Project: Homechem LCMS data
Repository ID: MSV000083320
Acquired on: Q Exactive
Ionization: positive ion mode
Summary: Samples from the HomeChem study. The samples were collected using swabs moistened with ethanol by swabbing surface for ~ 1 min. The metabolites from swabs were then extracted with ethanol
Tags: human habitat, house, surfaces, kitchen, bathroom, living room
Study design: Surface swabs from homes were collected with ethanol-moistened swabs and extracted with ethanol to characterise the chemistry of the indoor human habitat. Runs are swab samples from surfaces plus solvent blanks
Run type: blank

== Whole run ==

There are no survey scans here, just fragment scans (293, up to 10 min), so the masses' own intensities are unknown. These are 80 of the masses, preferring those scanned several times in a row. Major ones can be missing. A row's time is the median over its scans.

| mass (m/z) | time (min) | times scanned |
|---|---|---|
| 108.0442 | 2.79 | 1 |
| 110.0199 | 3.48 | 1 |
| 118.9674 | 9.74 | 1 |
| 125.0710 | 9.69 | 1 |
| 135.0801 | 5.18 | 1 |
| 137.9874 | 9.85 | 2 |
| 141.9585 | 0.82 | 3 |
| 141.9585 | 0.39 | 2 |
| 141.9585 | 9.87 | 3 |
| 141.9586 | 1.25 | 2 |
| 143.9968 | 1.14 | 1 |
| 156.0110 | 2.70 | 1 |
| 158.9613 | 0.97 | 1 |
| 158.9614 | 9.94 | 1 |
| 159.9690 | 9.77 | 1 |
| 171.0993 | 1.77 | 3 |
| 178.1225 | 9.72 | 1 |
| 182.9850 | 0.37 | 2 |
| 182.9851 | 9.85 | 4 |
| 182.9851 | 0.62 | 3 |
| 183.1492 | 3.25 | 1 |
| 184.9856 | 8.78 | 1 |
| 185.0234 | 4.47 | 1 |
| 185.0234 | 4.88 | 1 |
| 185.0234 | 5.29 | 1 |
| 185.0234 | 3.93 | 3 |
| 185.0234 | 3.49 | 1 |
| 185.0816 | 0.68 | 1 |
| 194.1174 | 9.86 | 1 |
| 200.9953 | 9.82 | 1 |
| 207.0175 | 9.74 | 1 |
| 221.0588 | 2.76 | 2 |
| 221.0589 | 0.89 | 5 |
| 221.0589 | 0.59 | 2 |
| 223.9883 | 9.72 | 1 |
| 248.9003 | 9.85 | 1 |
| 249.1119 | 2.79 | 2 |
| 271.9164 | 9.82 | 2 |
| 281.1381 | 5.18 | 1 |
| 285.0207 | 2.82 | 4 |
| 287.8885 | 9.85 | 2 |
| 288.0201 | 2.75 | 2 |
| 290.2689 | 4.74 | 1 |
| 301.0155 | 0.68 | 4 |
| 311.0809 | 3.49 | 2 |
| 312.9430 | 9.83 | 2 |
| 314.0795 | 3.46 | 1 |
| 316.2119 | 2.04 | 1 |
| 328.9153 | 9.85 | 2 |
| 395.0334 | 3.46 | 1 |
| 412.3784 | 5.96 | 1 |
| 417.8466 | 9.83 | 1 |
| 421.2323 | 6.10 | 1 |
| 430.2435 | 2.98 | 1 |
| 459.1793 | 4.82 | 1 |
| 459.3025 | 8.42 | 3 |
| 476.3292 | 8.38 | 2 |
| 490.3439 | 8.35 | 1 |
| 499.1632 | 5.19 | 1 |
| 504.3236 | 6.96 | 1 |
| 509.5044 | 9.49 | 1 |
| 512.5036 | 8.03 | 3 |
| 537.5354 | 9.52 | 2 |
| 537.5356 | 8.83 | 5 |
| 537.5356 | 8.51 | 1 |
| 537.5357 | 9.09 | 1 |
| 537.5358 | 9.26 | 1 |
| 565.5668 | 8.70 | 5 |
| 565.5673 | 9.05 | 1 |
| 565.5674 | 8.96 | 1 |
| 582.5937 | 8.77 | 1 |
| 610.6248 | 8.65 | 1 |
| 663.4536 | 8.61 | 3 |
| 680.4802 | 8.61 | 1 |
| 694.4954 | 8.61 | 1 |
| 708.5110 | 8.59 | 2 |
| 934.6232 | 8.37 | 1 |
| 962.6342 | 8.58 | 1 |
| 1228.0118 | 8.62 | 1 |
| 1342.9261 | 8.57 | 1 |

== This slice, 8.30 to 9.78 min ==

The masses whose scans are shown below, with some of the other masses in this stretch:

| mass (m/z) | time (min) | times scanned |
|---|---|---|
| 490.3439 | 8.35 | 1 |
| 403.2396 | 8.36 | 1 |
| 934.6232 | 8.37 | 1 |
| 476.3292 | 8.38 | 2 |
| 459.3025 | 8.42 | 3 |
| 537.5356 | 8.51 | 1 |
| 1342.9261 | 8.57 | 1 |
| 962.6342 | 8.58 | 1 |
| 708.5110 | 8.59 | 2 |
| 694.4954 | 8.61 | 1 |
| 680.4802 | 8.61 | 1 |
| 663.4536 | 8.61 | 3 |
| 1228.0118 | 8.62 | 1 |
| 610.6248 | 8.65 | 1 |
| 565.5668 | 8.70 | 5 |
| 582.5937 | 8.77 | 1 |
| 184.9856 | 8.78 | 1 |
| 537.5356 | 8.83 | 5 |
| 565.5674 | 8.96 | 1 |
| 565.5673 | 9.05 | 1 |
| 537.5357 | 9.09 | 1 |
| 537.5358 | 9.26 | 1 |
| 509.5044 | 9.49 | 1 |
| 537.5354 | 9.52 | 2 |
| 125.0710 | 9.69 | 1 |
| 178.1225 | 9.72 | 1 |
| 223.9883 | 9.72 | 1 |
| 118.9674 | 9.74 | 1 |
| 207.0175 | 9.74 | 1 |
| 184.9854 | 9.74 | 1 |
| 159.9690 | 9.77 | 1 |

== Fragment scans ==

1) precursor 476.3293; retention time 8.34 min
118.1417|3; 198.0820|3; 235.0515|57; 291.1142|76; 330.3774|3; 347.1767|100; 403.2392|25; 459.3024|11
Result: Peaks explained: 459.3024 C28H44O3P+, 403.2392 C24H36O3P+, 347.1767 C20H28O3P+, 291.1142 C16H20O3P+, 235.0515 C12H12O3P+. Tentatively bis(2,4-ditert-butylphenyl) hydrogen phosphite, CC(C)(C)c1ccc(OP(O)Oc2ccc(C(C)(C)C)cc2C(C)(C)C)c(C(C)(C)C)c1 (C28H43O3P, [M+NH4]+). Confidence 0.56.
Ranked candidates for C28H43O3P [M+NH4]+: bis(2,4-ditert-butylphenyl) hydrogen phosphite, CC(C)(C)c1ccc(OP(O)Oc2ccc(C(C)(C)C)cc2C(C)(C)C)c(C(C)(C)C)c1 0.56 | other 0.44

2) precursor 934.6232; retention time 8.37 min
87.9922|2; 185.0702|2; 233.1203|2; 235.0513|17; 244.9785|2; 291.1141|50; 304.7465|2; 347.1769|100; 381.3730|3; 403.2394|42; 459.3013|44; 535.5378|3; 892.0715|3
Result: Appears at about the same time as scan 1, and the two masses fit one molecule, C28H43O3P, as [M+NH4]+ there and [2M+NH4]+ here. Tentatively bis(2,4-ditert-butylphenyl) hydrogen phosphite, CC(C)(C)c1ccc(OP(O)Oc2ccc(C(C)(C)C)cc2C(C)(C)C)c(C(C)(C)C)c1 (C28H43O3P, [2M+NH4]+). Confidence 0.53. Class: Benzene and substituted derivatives. Another ion of the same compound would help confirm this.

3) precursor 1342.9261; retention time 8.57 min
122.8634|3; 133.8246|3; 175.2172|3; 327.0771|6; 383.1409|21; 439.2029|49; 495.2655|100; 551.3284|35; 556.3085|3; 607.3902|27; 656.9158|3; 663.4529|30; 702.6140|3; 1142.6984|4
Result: Tentatively Tris(2,4-di-tert-butylphenyl)phosphate, CC(C)(C)c1ccc(OP(=O)(Oc2ccc(C(C)(C)C)cc2C(C)(C)C)Oc2ccc(C(C)(C)C)cc2C(C)(C)C)c(C(C)(C)C)c1 (C42H63O4P, [2M+NH4]+). Another ion of the same compound would help confirm this. Confidence 0.63.

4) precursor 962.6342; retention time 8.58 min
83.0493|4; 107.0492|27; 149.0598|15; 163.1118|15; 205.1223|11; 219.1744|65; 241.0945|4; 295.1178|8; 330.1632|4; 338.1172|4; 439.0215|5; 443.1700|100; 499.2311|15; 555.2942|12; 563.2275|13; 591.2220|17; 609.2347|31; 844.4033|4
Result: Assigned product ions: 609.2347 C33H37O11+, 443.1700 C24H27O8+, 219.1744 C15H23O+. Tentatively CC(C)(C)c1cc(CCC(=O)OCC(COC=O)(COC(=O)CCc2cc(C(C)(C)C)c(O)c(C(C)(C)C)c2)COC(=O)CCc2cc(C(C)(C)C)c(O)c(C(C)(C)C)c2)cc(C(C)(C)C)c1O (C57H84O11, [M+NH4]+). Confidence 0.60.
Ranked candidates for C57H84O11 [M+NH4]+: CC(C)(C)c1cc(CCC(=O)OCC(COC=O)(COC(=O)CCc2cc(C(C)(C)C)c(O)c(C(C)(C)C)c2)COC(=O)CCc2cc(C(C)(C)C)c(O)c(C(C)(C)C)c2)cc(C(C)(C)C)c1O 0.60 | other 0.40

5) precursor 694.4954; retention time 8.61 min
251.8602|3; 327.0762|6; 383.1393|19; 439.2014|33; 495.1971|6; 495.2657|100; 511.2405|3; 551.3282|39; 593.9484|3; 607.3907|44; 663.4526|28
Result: Formula candidates: C43H69NO4P+ 0.09. Mass differences fit CH5N to 663.4526.

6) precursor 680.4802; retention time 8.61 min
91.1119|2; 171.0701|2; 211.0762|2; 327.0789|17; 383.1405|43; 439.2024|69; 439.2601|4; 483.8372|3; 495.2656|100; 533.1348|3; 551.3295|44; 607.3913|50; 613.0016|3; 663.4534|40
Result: Comes out with scan 3, and together they fit one molecule, C42H63O4P, as [2M+NH4]+ there and [M+NH4]+ here. Peaks explained: 607.3913 C38H56O4P+, 495.2656 C30H40O4P+, 439.2024 C26H32O4P+. Likely Tris(2,4-di-tert-butylphenyl)phosphate, CC(C)(C)c1ccc(OP(=O)(Oc2ccc(C(C)(C)C)cc2C(C)(C)C)Oc2ccc(C(C)(C)C)cc2C(C)(C)C)c(C(C)(C)C)c1 (C42H63O4P, [M+NH4]+). Confidence 0.84. Class: Organic phosphoric acids and derivatives.
Ranked candidates for C42H63O4P [M+NH4]+: Tris(2,4-di-tert-butylphenyl)phosphate, CC(C)(C)c1ccc(OP(=O)(Oc2ccc(C(C)(C)C)cc2C(C)(C)C)Oc2ccc(C(C)(C)C)cc2C(C)(C)C)c(C(C)(C)C)c1 0.84 | other 0.16

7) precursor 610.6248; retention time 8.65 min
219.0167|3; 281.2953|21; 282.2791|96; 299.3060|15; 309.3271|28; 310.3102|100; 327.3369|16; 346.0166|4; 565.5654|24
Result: Formula candidates: C38H80N3O2+ 0.65. Top candidate: [M+H]+ of C38H79N3O2. Under C38H80N3O2+: fragment formulas: 565.5654 C36H73N2O2+, 327.3369 C20H43N2O+, 310.3102 C20H40NO+, 309.3271 C20H41N2+, 282.2791 C18H36NO+, 281.2953 C18H37N2+. Mass differences fit C2H7N to 565.5654.

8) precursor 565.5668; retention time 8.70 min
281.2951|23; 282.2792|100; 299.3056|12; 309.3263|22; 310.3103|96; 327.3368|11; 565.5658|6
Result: Peaks explained: 310.3103 C20H40NO+, 282.2792 C18H36NO+, 281.2951 C18H37N2+. [M+H]+ of C36H72N2O2; probably N-[2-(hexadecanoylamino)ethyl]octadecanamide, CCCCCCCCCCCCCCCCCC(=O)NCCNC(=O)CCCCCCCCCCCCCCC or a near isomer. Confidence 0.73. Class: Fatty Acyls.

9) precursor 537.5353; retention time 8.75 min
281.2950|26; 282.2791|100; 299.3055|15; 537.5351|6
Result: [M+H]+ of C34H68N2O2; probably N-[2-(hexadecanoylamino)ethyl]hexadecanamide, CCCCCCCCCCCCCCCC(=O)NCCNC(=O)CCCCCCCCCCCCCCC or a near isomer. Confidence 0.73. Class: Fatty Acyls.

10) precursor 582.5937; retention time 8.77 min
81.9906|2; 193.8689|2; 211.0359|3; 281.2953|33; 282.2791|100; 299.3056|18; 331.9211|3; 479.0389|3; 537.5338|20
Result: Comes out with scan 8, and together they fit one molecule, C36H72N2O2, as [M+H]+ there and [M+NH4]+ here. Peaks explained: 282.2791 C18H36NO+, 281.2953 C18H37N2+. [M+NH4]+ of C36H72N2O2; a weak lead is N-[2-(hexadecanoylamino)ethyl]octadecanamide, CCCCCCCCCCCCCCCCCC(=O)NCCNC(=O)CCCCCCCCCCCCCCC or something close to it. Confidence 0.64.

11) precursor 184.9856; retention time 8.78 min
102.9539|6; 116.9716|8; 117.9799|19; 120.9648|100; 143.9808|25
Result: Reads as inorganic or metal-containing ion. Confidence 0.80.

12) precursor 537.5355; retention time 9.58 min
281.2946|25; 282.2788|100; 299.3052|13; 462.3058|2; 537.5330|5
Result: Peaks explained: 282.2788 C18H36NO+, 281.2946 C18H37N2+. [M+H]+ of C34H68N2O2; probably N-[2-(hexadecanoylamino)ethyl]hexadecanamide, CCCCCCCCCCCCCCCC(=O)NCCNC(=O)CCCCCCCCCCCCCCC or a near isomer. Confidence 0.72. Class: Fatty Acyls.

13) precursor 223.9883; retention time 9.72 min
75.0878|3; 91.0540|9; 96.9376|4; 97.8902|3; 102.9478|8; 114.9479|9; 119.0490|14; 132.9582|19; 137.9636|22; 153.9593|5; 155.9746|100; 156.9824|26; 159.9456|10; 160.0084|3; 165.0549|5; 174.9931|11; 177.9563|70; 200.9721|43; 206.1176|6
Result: Reads as inorganic or metal-containing ion. Confidence 0.80.

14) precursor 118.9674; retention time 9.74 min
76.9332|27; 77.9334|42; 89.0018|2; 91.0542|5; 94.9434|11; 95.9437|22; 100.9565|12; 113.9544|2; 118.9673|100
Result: Reads as inorganic or metal-containing ion. Confidence 0.65.

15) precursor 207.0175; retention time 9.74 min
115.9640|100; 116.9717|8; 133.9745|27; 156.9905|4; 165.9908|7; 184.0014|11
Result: Reads as inorganic or metal-containing ion. A better scan would help confirm this. Confidence 0.78.

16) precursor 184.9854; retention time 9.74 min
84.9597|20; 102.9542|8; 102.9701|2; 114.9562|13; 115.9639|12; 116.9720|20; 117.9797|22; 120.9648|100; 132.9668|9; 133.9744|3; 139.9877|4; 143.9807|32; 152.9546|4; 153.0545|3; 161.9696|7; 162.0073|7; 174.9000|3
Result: Reads as inorganic or metal-containing ion. Confidence 0.80.

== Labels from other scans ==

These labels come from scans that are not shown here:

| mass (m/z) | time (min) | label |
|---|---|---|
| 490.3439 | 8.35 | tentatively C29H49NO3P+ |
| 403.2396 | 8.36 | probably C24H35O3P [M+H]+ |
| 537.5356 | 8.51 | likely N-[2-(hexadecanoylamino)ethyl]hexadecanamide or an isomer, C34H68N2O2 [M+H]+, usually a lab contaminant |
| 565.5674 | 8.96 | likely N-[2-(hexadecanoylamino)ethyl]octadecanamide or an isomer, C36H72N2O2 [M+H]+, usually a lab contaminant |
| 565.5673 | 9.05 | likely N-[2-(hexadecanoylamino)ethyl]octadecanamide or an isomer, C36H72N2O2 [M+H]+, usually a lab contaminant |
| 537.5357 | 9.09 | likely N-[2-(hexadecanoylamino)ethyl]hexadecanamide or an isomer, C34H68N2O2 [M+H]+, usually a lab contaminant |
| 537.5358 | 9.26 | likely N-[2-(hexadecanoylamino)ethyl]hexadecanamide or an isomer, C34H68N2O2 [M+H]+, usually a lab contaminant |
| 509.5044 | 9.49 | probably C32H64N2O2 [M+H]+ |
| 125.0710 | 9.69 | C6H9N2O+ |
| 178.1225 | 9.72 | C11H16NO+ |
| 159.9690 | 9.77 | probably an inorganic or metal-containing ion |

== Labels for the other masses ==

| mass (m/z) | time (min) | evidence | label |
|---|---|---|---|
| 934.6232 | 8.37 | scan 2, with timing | probably [2M+NH4]+ of the molecule that gives 476.3292 (C28H43O3P), usually a lab contaminant |
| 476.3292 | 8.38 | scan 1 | tentatively bis(2,4-ditert-butylphenyl) hydrogen phosphite, C28H43O3P [M+NH4]+, usually a lab contaminant |
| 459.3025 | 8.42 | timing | probably [M+H]+ of the molecule that gives 476.3292 (C28H43O3P), usually a lab contaminant |
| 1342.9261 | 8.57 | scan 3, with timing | probably [2M+NH4]+ of the molecule that gives 680.4802 (likely Tris(2,4-di-tert-butylphenyl)phosphate), usually a lab contaminant |
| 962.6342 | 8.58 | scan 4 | tentatively CC(C)(C)c1cc(CCC(=O)OCC(COC=O)(COC(=O)CCc2cc(C(C)(C)C)c(O)c(C(C)(C)C)c2)COC(=O)CCc2cc(C(C)(C)C)c(O)c(C(C)(C)C)c2)cc(C(C)(C)C)c1O, C57H84O11 [M+NH4]+, usually a lab contaminant |
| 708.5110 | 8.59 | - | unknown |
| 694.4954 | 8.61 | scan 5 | unknown |
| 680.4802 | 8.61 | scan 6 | likely Tris(2,4-di-tert-butylphenyl)phosphate, C42H63O4P [M+NH4]+, usually a lab contaminant |
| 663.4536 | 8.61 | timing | probably [M+H]+ of the molecule that gives 680.4802 (likely Tris(2,4-di-tert-butylphenyl)phosphate), usually a lab contaminant |
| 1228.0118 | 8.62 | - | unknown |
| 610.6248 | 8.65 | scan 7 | unknown |
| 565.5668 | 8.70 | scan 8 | likely N-[2-(hexadecanoylamino)ethyl]octadecanamide or an isomer, C36H72N2O2 [M+H]+, usually a lab contaminant |
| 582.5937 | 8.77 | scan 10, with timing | probably [M+NH4]+ of the molecule that gives 565.5668 (likely N-[2-(hexadecanoylamino)ethyl]octadecanamide or an isomer), usually a lab contaminant |
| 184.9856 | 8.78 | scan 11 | probably an inorganic or metal-containing ion |
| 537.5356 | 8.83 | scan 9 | likely N-[2-(hexadecanoylamino)ethyl]hexadecanamide or an isomer, C34H68N2O2 [M+H]+, usually a lab contaminant |
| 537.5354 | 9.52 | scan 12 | likely N-[2-(hexadecanoylamino)ethyl]hexadecanamide or an isomer, C34H68N2O2 [M+H]+, usually a lab contaminant |
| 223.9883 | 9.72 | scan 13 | probably an inorganic or metal-containing ion |
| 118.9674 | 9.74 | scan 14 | probably an inorganic or metal-containing ion |
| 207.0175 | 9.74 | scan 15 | probably an inorganic or metal-containing ion |
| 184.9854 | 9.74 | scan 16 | probably an inorganic or metal-containing ion |

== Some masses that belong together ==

- At 8.38 min, 3 masses probably come from one molecule, tentatively bis(2,4-ditert-butylphenyl) hydrogen phosphite (C28H43O3P), usually a lab contaminant: 476.3292 [M+NH4]+, 459.3025 [M+H]+ and 934.6232 [2M+NH4]+.
- At 8.61 min, 3 masses probably come from one molecule, likely Tris(2,4-di-tert-butylphenyl)phosphate (C42H63O4P), usually a lab contaminant: 680.4802 [M+NH4]+, 663.4536 [M+H]+ and 1342.9261 [2M+NH4]+.
- At 8.70 min, 2 masses probably come from one molecule, likely N-[2-(hexadecanoylamino)ethyl]octadecanamide or an isomer (C36H72N2O2), usually a lab contaminant: 565.5668 [M+H]+ and 582.5937 [M+NH4]+.